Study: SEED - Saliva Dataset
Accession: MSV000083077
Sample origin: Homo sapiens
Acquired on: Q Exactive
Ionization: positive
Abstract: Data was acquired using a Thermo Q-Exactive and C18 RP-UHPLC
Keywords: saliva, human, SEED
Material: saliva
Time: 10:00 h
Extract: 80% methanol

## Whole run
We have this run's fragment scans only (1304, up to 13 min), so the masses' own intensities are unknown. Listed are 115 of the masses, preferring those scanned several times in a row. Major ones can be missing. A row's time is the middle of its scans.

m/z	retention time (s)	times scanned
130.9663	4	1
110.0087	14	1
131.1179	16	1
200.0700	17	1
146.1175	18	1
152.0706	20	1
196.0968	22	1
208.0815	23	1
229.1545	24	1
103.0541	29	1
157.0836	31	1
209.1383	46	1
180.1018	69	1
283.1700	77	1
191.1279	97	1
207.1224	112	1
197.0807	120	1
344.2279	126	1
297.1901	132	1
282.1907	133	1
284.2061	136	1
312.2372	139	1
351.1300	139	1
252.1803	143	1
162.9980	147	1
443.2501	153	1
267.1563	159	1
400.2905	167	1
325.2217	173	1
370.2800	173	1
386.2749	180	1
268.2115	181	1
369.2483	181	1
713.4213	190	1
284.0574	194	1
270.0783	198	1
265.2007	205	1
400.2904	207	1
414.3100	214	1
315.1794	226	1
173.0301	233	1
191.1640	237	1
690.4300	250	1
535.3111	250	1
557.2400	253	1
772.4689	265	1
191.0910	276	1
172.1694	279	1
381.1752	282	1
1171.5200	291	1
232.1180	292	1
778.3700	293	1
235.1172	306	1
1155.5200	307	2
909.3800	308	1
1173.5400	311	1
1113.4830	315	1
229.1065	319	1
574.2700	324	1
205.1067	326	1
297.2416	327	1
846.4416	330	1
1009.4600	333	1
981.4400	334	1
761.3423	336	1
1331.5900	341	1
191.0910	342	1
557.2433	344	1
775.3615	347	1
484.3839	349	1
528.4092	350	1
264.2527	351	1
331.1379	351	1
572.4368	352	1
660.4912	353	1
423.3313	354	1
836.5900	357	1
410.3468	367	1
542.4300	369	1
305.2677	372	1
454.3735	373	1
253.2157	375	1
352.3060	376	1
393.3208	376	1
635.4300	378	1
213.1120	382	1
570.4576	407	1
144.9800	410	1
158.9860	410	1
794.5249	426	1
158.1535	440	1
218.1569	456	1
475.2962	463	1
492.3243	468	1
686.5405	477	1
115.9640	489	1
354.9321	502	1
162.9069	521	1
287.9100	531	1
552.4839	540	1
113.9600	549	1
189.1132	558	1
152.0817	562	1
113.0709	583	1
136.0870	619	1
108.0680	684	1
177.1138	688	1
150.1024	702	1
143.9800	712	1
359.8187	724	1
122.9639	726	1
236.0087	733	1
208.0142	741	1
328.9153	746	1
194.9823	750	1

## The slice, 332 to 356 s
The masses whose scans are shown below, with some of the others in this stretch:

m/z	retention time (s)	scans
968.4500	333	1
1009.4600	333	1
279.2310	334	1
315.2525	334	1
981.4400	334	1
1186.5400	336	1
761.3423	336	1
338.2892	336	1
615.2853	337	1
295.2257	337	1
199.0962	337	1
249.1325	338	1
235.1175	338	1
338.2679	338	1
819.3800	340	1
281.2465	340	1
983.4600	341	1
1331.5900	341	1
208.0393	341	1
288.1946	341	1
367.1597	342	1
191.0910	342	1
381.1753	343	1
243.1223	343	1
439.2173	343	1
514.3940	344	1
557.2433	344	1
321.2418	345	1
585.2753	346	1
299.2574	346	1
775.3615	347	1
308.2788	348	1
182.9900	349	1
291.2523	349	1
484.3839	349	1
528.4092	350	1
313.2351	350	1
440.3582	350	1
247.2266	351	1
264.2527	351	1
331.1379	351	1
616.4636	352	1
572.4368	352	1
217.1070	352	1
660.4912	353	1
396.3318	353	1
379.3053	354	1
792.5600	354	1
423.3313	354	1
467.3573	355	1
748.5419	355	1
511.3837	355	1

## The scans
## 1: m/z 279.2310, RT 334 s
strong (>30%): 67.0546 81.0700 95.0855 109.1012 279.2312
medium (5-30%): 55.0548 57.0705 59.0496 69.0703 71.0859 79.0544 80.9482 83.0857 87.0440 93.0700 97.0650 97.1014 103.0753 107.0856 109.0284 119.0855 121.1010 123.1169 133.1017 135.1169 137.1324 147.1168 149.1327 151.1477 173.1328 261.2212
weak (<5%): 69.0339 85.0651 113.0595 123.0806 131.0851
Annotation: Composition C18H31O2+; not identified further.
Annotated peaks: 55.0548: C4H7+; 57.0705: C4H9+; 59.0496: C3H7O+; 67.0546: C5H7+; 69.0339: C4H5O+; 69.0703: C5H9+; 71.0859: C5H11+; 79.0544: C6H7+; 81.0700: C6H9+; 83.0857: C6H11+; 85.0651: C5H9O+; 87.0440: C4H7O2+; 93.0700: C7H9+; 95.0855: C7H11+; 97.0650: C6H9O+; 97.1014: C7H13+; 103.0753: C5H11O2+; 107.0856: C8H11+; 109.0284: C6H5O2+; 109.1012: C8H13+; 113.0595: C6H9O2+; 119.0855: C9H11+; 121.1010: C9H13+; 123.0806: C8H11O+; 123.1169: C9H15+; 131.0851: C10H11+; 133.1017: C10H13+; 135.1169: C10H15+; 137.1324: C10H17+; 147.1168: C11H15+; 149.1327: C11H17+; 151.1477: C11H19+; 261.2212: C18H29O+ loss of H2O; 279.2312: precursor

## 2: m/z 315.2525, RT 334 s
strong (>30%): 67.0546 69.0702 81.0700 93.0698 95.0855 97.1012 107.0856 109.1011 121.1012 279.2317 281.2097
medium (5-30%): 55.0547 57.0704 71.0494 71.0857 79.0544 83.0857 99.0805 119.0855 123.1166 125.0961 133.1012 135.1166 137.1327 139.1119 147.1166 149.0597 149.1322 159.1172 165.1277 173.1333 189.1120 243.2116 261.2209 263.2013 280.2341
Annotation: Tentatively the lipid FA 18:1;O2 (C18H34O4, [M+H]+).
Annotated peaks: 55.0547: C4H7+; 57.0704: C4H9+; 67.0546: C5H7+; 69.0702: C5H9+; 71.0494: C4H7O+; 71.0857: C5H11+; 79.0544: C6H7+; 81.0700: C6H9+; 83.0857: C6H11+; 93.0698: C7H9+; 95.0855: C7H11+; 97.1012: C7H13+; 99.0805: C6H11O+; 107.0856: C8H11+; 109.1011: C8H13+; 119.0855: C9H11+; 121.1012: C9H13+; 123.1166: C9H15+; 125.0961: C8H13O+; 133.1012: C10H13+; 135.1166: C10H15+; 137.1327: C10H17+; 139.1119: C9H15O+; 147.1166: C11H15+; 149.1322: C11H17+; 159.1172: C12H15+; 165.1277: C11H17O+; 173.1333: C13H17+; 189.1120: C9H17O4+; 243.2116: C18H27+; 261.2209: C18H29O+ loss of 3 H2O; 263.2013: C17H27O2+; 279.2317: C18H31O2+ loss of 2 H2O

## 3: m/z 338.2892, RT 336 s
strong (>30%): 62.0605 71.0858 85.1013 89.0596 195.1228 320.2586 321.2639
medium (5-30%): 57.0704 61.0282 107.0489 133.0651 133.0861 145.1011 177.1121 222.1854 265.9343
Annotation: Composition C17H40NO5+; not identified further.
Annotated peaks: 57.0704: C4H9+; 61.0282: C2H5O2+; 71.0858: C5H11+; 85.1013: C6H13+; 107.0489: C7H7O+; 145.1011: C11H13+; 195.1228: C8H19O5+; 222.1854: C14H24NO+; 321.2639: C17H37O5+ loss of NH3

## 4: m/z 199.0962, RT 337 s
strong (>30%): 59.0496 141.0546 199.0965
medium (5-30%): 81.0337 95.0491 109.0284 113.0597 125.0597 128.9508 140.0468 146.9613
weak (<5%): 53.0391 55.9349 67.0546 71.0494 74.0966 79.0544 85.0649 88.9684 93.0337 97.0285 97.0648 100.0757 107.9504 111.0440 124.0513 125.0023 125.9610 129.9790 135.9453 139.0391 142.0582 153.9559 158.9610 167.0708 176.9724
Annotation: Composition C10H15O4+; not identified further.
Annotated peaks: 59.0496: C3H7O+; 81.0337: C5H5O+; 95.0491: C6H7O+; 97.0648: C6H9O+; 109.0284: C6H5O2+ loss of C4H10O2; 113.0597: C6H9O2+ loss of C4H6O2; 125.0597: C7H9O2+ loss of C3H6O2; 140.0468: C7H8O3+•; 141.0546: C7H9O3+ loss of C3H6O; 199.0965: precursor

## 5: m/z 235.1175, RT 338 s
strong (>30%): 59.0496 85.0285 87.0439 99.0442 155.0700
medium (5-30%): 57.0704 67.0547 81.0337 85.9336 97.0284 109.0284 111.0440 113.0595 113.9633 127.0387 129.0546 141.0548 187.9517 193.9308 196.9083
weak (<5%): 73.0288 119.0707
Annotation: Composition C10H19O6+; not identified further.
Annotated peaks: 57.0704: C4H9+; 59.0496: C3H7O+; 67.0547: C5H7+; 73.0288: C3H5O2+; 81.0337: C5H5O+; 85.0285: C4H5O2+; 87.0439: C4H7O2+; 97.0284: C5H5O2+; 99.0442: C5H7O2+; 109.0284: C6H5O2+; 111.0440: C6H7O2+; 113.0595: C6H9O2+; 119.0707: C5H11O3+; 127.0387: C6H7O3+; 129.0546: C6H9O3+; 141.0548: C7H9O3+; 155.0700: C8H11O3+

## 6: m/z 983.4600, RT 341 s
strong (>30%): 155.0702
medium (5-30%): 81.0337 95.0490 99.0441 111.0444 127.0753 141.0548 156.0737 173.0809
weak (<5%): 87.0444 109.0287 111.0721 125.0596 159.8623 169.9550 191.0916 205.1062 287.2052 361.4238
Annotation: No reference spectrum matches. No formula scored well. Low-mass fragments fit 155.0702 C8H11O3+, 141.0548 C7H9O3+, 127.0753 C7H11O2+, 111.0444 C6H7O2+, 99.0441 C5H7O2+, 95.0490 C6H7O+, 81.0337 C5H5O+.

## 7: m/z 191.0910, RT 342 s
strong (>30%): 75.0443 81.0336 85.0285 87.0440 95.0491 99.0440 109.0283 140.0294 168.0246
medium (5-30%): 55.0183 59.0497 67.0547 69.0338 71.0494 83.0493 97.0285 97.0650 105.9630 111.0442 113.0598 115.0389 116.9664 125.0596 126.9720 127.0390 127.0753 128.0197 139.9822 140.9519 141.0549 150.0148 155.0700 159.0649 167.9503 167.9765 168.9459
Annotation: Composition C8H15O5+; not identified further.
Ranked candidates: COCC1OC(O)C(OC)C(O)C1O as [M+H-H2O]+ (0.06); 2,4-dimethoxy-6,8-dioxabicyclo[3.2.1]octan-3-ol, COC1C2COC(O2)C(OC)C1O as [M+H]+ (0.03); 3,6-di-O-methyl-glucose, COCC1OC(O)C(O)C(OC)C1O as [M+H-H2O]+ (0.03); something else (0.88)
Annotated peaks: 55.0183: C3H3O+; 59.0497: C3H7O+; 67.0547: C5H7+; 69.0338: C4H5O+; 71.0494: C4H7O+; 75.0443: C3H7O2+; 81.0336: C5H5O+; 83.0493: C5H7O+; 85.0285: C4H5O2+; 87.0440: C4H7O2+; 95.0491: C6H7O+; 97.0285: C5H5O2+; 97.0650: C6H9O+ loss of C2H6O4; 99.0440: C5H7O2+ loss of C3H8O3; 109.0283: C6H5O2+; 111.0442: C6H7O2+; 113.0598: C6H9O2+ loss of C2H6O3; 115.0389: C5H7O3+ loss of C3H8O2; 125.0596: C7H9O2+; 127.0390: C6H7O3+; 127.0753: C7H11O2+ loss of CH2O2 + H2O; 141.0549: C7H9O3+; 155.0700: C8H11O3+ loss of 2 H2O; 159.0649: C7H11O4+ loss of CH4O

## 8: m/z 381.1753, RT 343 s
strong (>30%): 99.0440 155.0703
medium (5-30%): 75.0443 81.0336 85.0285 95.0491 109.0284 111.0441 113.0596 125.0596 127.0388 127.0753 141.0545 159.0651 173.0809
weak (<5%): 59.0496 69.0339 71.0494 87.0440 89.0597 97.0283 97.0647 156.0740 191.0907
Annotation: Composition C16H29O10+; not identified further.
Annotated peaks: 71.0494: C4H7O+; 75.0443: C3H7O2+; 81.0336: C5H5O+; 85.0285: C4H5O2+; 87.0440: C4H7O2+; 95.0491: C6H7O+; 99.0440: C5H7O2+; 109.0284: C6H5O2+; 111.0441: C6H7O2+; 113.0596: C6H9O2+; 125.0596: C7H9O2+; 127.0388: C6H7O3+; 127.0753: C7H11O2+; 141.0545: C7H9O3+; 155.0703: C8H11O3+; 159.0651: C7H11O4+; 173.0809: C8H13O4+

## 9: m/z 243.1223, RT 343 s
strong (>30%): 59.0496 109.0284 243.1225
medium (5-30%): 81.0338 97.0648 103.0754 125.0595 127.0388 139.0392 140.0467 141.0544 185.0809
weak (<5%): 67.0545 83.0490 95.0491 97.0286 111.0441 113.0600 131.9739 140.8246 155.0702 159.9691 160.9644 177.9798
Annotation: Composition C12H19O5+; not identified further.
Annotated peaks: 59.0496: C3H7O+; 81.0338: C5H5O+; 97.0648: C6H9O+; 103.0754: C5H11O2+; 109.0284: C6H5O2+; 125.0595: C7H9O2+; 127.0388: C6H7O3+; 139.0392: C7H7O3+; 141.0544: C7H9O3+; 185.0809: C9H13O4+ loss of C3H6O; 243.1225: precursor

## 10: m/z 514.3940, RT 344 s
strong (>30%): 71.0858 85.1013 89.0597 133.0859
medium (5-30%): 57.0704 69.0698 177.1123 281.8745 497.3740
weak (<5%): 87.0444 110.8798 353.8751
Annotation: Likely formula C25H52O9 ([M+NH4]+, ion C25H56NO9+).
Ranked candidates for C25H52O9 [M+NH4]+: CCCCCCCCCOCCOCCOCCOCCOCCOCCOCCOCCO (0.46); CC(C)CCCCCCOCCOCCOCCOCCOCCOCCOCCOCCO (in silico) (0.03); something else (0.51)
Annotated peaks: 57.0704: C4H9+; 69.0698: C5H9+; 71.0858: C5H11+; 85.1013: C6H13+; 87.0444: C4H7O2+; 89.0597: C4H9O2+; 133.0859: C6H13O3+; 177.1123: C8H17O4+

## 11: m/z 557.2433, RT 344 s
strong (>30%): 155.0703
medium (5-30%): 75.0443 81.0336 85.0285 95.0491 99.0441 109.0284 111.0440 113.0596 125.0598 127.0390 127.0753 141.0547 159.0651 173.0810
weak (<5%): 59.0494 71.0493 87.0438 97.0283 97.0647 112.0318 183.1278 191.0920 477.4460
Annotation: Composition C23H41O15+; not identified further.
Annotated peaks: 75.0443: C3H7O2+; 81.0336: C5H5O+; 85.0285: C4H5O2+; 95.0491: C6H7O+; 99.0441: C5H7O2+; 109.0284: C6H5O2+; 111.0440: C6H7O2+; 113.0596: C6H9O2+; 125.0598: C7H9O2+; 127.0390: C6H7O3+; 127.0753: C7H11O2+; 141.0547: C7H9O3+; 155.0703: C8H11O3+; 159.0651: C7H11O4+; 173.0810: C8H13O4+

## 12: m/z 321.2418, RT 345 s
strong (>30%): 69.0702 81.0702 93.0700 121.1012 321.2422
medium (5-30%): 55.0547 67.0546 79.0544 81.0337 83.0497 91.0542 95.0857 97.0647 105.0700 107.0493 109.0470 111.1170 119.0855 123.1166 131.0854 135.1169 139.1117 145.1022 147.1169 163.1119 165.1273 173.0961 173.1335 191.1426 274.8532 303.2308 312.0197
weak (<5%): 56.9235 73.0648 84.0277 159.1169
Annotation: Composition C20H33O3+; not identified further.
Annotated peaks: 55.0547: C4H7+; 67.0546: C5H7+; 69.0702: C5H9+; 73.0648: C4H9O+; 79.0544: C6H7+; 81.0337: C5H5O+; 81.0702: C6H9+; 83.0497: C5H7O+; 91.0542: C7H7+; 93.0700: C7H9+; 95.0857: C7H11+; 97.0647: C6H9O+; 105.0700: C8H9+; 107.0493: C7H7O+; 111.1170: C8H15+; 119.0855: C9H11+; 121.1012: C9H13+; 123.1166: C9H15+; 131.0854: C10H11+; 135.1169: C10H15+; 139.1117: C9H15O+; 147.1169: C11H15+; 159.1169: C12H15+; 163.1119: C11H15O+; 165.1273: C11H17O+; 173.0961: C12H13O+; 173.1335: C13H17+; 191.1426: C13H19O+; 303.2308: C20H31O2+ loss of H2O; 321.2422: precursor

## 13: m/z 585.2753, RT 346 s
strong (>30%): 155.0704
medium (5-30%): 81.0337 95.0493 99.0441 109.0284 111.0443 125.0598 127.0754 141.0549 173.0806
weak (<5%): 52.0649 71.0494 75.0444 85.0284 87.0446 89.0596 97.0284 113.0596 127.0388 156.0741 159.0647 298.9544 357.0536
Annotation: Tentative composition C25H45O15+.
Annotated peaks: 81.0337: C5H5O+; 95.0493: C6H7O+; 99.0441: C5H7O2+; 109.0284: C6H5O2+; 111.0443: C6H7O2+; 125.0598: C7H9O2+; 127.0754: C7H11O2+; 141.0549: C7H9O3+; 155.0704: C8H11O3+; 173.0806: C8H13O4+

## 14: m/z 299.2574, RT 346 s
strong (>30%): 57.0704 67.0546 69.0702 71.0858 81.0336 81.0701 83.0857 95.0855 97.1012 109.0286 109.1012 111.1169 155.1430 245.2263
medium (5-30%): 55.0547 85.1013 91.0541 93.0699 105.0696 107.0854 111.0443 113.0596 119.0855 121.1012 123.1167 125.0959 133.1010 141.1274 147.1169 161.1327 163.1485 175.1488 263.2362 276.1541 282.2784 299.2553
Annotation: Composition C18H35O3+; not identified further.
Annotated peaks: 55.0547: C4H7+; 57.0704: C4H9+; 67.0546: C5H7+; 69.0702: C5H9+; 71.0858: C5H11+; 81.0336: C5H5O+; 81.0701: C6H9+; 83.0857: C6H11+; 85.1013: C6H13+; 91.0541: C7H7+; 93.0699: C7H9+; 95.0855: C7H11+; 97.1012: C7H13+; 105.0696: C8H9+; 107.0854: C8H11+; 109.1012: C8H13+; 111.0443: C6H7O2+; 111.1169: C8H15+; 113.0596: C6H9O2+; 119.0855: C9H11+; 121.1012: C9H13+; 123.1167: C9H15+; 125.0959: C8H13O+; 133.1010: C10H13+; 141.1274: C9H17O+; 147.1169: C11H15+; 155.1430: C10H19O+; 161.1327: C12H17+; 163.1485: C12H19+; 245.2263: C18H29+ loss of 3 H2O; 263.2362: C18H31O+ loss of 2 H2O; 299.2553: precursor

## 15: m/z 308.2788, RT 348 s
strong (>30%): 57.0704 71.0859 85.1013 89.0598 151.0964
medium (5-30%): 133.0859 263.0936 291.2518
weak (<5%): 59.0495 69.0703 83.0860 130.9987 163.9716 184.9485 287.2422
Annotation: Likely formula C16H34O4 ([M+NH4]+, ion C16H38NO4+).
Ranked candidates for C16H34O4 [M+NH4]+: 2-[2-(2-decoxyethoxy)ethoxy]ethanol, CCCCCCCCCCOCCOCCOCCO (0.49); 2-[2-[2-(8-methylnonoxy)ethoxy]ethoxy]ethanol, CC(C)CCCCCCCOCCOCCOCCO (0.14); 2-[2-[2-(3-methylnonoxy)ethoxy]ethoxy]ethanol, CCCCCCC(C)CCOCCOCCOCCO (0.06); 2-[2-[2-(7-methylnonoxy)ethoxy]ethoxy]ethanol, CCC(C)CCCCCCOCCOCCOCCO (0.04); something else (0.27)
Annotated peaks: 57.0704: C4H9+; 71.0859: C5H11+; 85.1013: C6H13+; 151.0964: C6H15O4+; 291.2518: C16H35O4+ loss of NH3

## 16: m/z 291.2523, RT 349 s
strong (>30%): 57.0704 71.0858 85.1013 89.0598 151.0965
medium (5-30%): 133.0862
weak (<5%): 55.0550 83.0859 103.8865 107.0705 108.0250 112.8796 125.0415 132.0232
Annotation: Comes out with scan 15, and the two masses fit one molecule, C16H34O4, as [M+NH4]+ there and [M+H]+ here. [M+H]+ of C16H34O4; probably 2-[2-(2-decoxyethoxy)ethoxy]ethanol, CCCCCCCCCCOCCOCCOCCO or a near isomer.
Annotated peaks: 57.0704: C4H9+; 71.0858: C5H11+; 85.1013: C6H13+; 107.0705: C4H11O3+; 151.0965: C6H15O4+

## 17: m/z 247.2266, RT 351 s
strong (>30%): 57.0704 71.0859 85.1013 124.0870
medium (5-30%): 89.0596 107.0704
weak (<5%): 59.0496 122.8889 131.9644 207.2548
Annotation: [M+H]+ of C14H30O3; a weak lead is 2-(2-decoxyethoxy)ethanol, CCCCCCCCCCOCCOCCO or something close to it.
Annotated peaks: 57.0704: C4H9+; 71.0859: C5H11+; 85.1013: C6H13+; 107.0704: C4H11O3+

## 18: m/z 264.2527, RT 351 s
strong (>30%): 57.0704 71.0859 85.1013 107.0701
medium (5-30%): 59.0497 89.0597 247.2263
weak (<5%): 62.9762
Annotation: Appears at about the same time as scan 17, and together they fit one molecule, C14H30O3, as [M+H]+ there and [M+NH4]+ here. The ion is then C14H34NO3+.
Ranked candidates for C14H30O3 [M+NH4]+: 2-(2-decoxyethoxy)ethanol, CCCCCCCCCCOCCOCCO (0.13); 2-[2-(7-methylnonoxy)ethoxy]ethanol, CCC(C)CCCCCCOCCOCCO (0.10); 2-[2-(8-methylnonoxy)ethoxy]ethanol, CC(C)CCCCCCCOCCOCCO (0.05); 2-[2-(3-methylnonoxy)ethoxy]ethanol, CCCCCCC(C)CCOCCOCCO (0.03); CC(C)CCCC(C)CCOCCOCCO (in silico) (0.03); something else (0.66)
Annotated peaks: 57.0704: C4H9+; 59.0497: C3H7O+; 71.0859: C5H11+; 85.1013: C6H13+; 107.0701: C4H11O3+; 247.2263: C14H31O3+ loss of NH3

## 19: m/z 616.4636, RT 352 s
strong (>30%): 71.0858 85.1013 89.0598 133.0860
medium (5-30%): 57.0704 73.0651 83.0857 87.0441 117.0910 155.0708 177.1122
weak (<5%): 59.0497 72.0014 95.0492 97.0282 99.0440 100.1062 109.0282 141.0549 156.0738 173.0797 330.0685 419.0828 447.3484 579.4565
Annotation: Likely formula C30H62O11 ([M+NH4]+, ion C30H66NO11+).
Ranked candidates for C30H62O11 [M+NH4]+: CCCCCCCCCCOCCOCCOCCOCCOCCOCCOCCOCCOCCOCCO (0.48); CC(C)CCCCCCCOCCOCCOCCOCCOCCOCCOCCOCCOCCOCCO (in silico) (0.03); something else (0.49)
Annotated peaks: 57.0704: C4H9+; 71.0858: C5H11+; 73.0651: C4H9O+; 83.0857: C6H11+; 85.1013: C6H13+; 87.0441: C4H7O2+; 89.0598: C4H9O2+; 99.0440: C5H7O2+; 109.0282: C6H5O2+; 117.0910: C6H13O2+; 133.0860: C6H13O3+; 141.0549: C7H9O3+; 155.0708: C8H11O3+; 177.1122: C8H17O4+

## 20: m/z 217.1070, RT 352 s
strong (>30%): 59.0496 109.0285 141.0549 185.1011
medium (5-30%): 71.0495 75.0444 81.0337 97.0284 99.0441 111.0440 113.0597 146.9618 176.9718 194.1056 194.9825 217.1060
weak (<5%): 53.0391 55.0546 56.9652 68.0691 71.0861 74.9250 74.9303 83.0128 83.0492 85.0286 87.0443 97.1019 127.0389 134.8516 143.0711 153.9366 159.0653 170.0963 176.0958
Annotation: Composition C10H17O5+; not identified further.
Annotated peaks: 53.0391: C4H5+; 59.0496: C3H7O+; 71.0495: C4H7O+; 75.0444: C3H7O2+; 81.0337: C5H5O+; 85.0286: C4H5O2+; 97.0284: C5H5O2+; 99.0441: C5H7O2+; 109.0285: C6H5O2+; 111.0440: C6H7O2+; 113.0597: C6H9O2+; 127.0389: C6H7O3+ loss of C4H10O2; 141.0549: C7H9O3+ loss of C3H8O2; 159.0653: C7H11O4+ loss of C3H6O; 217.1060: precursor

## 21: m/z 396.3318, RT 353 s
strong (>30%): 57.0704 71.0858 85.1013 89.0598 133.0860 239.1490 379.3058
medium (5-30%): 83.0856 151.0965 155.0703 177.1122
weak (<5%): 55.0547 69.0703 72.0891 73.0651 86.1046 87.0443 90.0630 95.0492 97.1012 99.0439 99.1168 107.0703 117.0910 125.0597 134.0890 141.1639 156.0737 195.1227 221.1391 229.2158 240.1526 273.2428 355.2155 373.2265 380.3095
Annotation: [M+NH4]+ of C20H42O6; a weak lead is 2-[2-[2-[2-(2-decoxyethoxy)ethoxy]ethoxy]ethoxy]ethanol, CCCCCCCCCCOCCOCCOCCOCCOCCO or something close to it.
Annotated peaks: 57.0704: C4H9+; 71.0858: C5H11+; 83.0856: C6H11+; 85.1013: C6H13+; 89.0598: C4H9O2+; 99.1168: C7H15+; 133.0860: C6H13O3+; 151.0965: C6H15O4+; 155.0703: C8H11O3+; 177.1122: C8H17O4+; 239.1490: C10H23O6+; 379.3058: C20H43O6+ loss of NH3

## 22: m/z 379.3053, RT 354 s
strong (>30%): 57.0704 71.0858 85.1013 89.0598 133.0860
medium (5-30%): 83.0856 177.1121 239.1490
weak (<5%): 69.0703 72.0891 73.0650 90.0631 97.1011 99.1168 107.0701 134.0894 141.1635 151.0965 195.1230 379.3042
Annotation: Appears at about the same time as scan 21, and together they fit one molecule, C20H42O6, as [M+NH4]+ there and [M+H]+ here. That would make the ion C20H43O6+.
Annotated peaks: 57.0704: C4H9+; 71.0858: C5H11+; 83.0856: C6H11+; 85.1013: C6H13+; 89.0598: C4H9O2+; 99.1168: C7H15+; 133.0860: C6H13O3+; 177.1121: C8H17O4+; 239.1490: C10H23O6+; 379.3042: precursor

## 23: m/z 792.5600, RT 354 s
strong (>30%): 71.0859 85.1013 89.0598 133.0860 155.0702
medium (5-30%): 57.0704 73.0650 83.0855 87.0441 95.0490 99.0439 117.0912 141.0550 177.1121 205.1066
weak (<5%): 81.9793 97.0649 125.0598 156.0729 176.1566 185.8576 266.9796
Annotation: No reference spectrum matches. No formula scored well. Low-mass fragments fit 155.0702 C8H11O3+, 141.0550 C7H9O3+, 133.0860 C6H13O3+, 117.0912 C6H13O2+, 99.0439 C5H7O2+, 95.0490 C6H7O+, 89.0598 C4H9O2+, 87.0441 C4H7O2+, 85.1013 C6H13+, 83.0855 C6H11+, 73.0650 C4H9O+, 71.0859 C5H11+, 57.0704 C4H9+. Often a marker: 133.0860 (polyethylene glycol unit), 89.0598 (polyethylene glycol unit); isomers are possible.

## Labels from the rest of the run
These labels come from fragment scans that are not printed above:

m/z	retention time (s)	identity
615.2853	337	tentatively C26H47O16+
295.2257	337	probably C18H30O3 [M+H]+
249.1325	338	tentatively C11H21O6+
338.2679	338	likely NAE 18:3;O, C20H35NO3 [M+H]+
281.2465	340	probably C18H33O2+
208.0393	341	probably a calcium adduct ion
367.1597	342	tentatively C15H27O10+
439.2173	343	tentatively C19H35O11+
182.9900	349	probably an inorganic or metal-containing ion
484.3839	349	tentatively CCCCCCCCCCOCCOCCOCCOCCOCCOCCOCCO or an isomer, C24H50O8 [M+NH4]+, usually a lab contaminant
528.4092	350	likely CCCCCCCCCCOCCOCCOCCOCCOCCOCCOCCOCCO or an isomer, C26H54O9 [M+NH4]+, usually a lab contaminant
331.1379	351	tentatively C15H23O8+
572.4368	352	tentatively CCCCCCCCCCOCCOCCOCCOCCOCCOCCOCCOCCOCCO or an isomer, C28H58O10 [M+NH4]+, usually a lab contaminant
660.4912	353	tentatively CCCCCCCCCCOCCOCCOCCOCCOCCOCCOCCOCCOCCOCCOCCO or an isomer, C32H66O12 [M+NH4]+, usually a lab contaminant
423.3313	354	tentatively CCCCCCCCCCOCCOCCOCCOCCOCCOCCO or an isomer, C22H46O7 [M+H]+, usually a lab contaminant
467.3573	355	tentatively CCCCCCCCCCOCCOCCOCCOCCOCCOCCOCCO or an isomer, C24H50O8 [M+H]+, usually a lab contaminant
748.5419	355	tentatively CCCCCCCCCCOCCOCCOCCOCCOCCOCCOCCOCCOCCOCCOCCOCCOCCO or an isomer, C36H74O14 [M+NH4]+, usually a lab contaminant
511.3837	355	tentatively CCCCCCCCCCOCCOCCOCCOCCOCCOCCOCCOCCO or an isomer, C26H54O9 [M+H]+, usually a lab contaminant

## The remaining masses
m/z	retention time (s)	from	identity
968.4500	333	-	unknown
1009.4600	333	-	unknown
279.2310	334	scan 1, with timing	probably [M+H-2H2O]+ of the molecule that gives 315.2525 (tentatively FA 18:1;O2)
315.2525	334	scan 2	tentatively FA 18:1;O2, C18H34O4 [M+H]+
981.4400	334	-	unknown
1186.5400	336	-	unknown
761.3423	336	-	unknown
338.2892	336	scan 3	C17H40NO5+
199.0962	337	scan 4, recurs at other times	C10H15O4+ (perhaps background, or a peak's tail)
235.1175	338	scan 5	C10H19O6+
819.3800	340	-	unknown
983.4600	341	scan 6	unknown
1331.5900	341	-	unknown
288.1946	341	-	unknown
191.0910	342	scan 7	C8H15O5+
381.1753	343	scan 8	C16H29O10+
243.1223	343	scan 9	C12H19O5+
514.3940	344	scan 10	probably C25H52O9 [M+NH4]+
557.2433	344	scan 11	C23H41O15+
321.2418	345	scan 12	C20H33O3+
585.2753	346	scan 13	tentatively C25H45O15+
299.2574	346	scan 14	C18H35O3+
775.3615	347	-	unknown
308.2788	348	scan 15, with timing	probably [M+NH4]+ of the molecule that gives 291.2523 (likely 2-[2-(2-decoxyethoxy)ethoxy]ethanol or an isomer), usually a lab contaminant
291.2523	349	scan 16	likely 2-[2-(2-decoxyethoxy)ethoxy]ethanol or an isomer, C16H34O4 [M+H]+, usually a lab contaminant
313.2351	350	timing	probably [M+Na]+ of the molecule that gives 291.2523 (likely 2-[2-(2-decoxyethoxy)ethoxy]ethanol or an isomer), usually a lab contaminant
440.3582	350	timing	probably [M+NH4]+ of the molecule that gives 423.3313 (tentatively CCCCCCCCCCOCCOCCOCCOCCOCCOCCO or an isomer), usually a lab contaminant
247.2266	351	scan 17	tentatively 2-(2-decoxyethoxy)ethanol or an isomer, C14H30O3 [M+H]+, usually a lab contaminant
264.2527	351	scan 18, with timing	probably [M+NH4]+ of the molecule that gives 247.2266 (tentatively 2-(2-decoxyethoxy)ethanol or an isomer), usually a lab contaminant
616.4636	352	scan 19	probably C30H62O11 [M+NH4]+, in a PEG-type series, so probably a contaminant
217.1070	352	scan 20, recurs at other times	C10H17O5+ (perhaps background, or a peak's tail)
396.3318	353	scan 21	tentatively 2-[2-[2-[2-(2-decoxyethoxy)ethoxy]ethoxy]ethoxy]ethanol or an isomer, C20H42O6 [M+NH4]+, usually a lab contaminant
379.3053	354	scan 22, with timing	probably [M+H]+ of the molecule that gives 396.3318 (C20H42O6), usually a lab contaminant
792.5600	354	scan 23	unknown

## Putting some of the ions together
- At 334 s, 2 masses probably come from one molecule, tentatively FA 18:1;O2 (C18H34O4): 315.2525 [M+H]+ and 279.2310 [M+H-2H2O]+.
- At 349 s, 3 masses probably come from one molecule, likely 2-[2-(2-decoxyethoxy)ethoxy]ethanol or an isomer (C16H34O4), usually a lab contaminant: 291.2523 [M+H]+, 313.2351 [M+Na]+ and 308.2788 [M+NH4]+.
- At 351 s, 2 masses probably come from one molecule, tentatively 2-(2-decoxyethoxy)ethanol or an isomer (C14H30O3), usually a lab contaminant: 247.2266 [M+H]+ and 264.2527 [M+NH4]+.
- At 353 s, 2 masses probably come from one molecule, tentatively 2-[2-[2-[2-(2-decoxyethoxy)ethoxy]ethoxy]ethoxy]ethanol or an isomer (C20H42O6), usually a lab contaminant: 396.3318 [M+NH4]+ and 379.3053 [M+H]+.
- At 354 s, 2 masses probably come from one molecule, tentatively CCCCCCCCCCOCCOCCOCCOCCOCCOCCO or an isomer (C22H46O7), usually a lab contaminant: 423.3313 [M+H]+ and 440.3582 [M+NH4]+.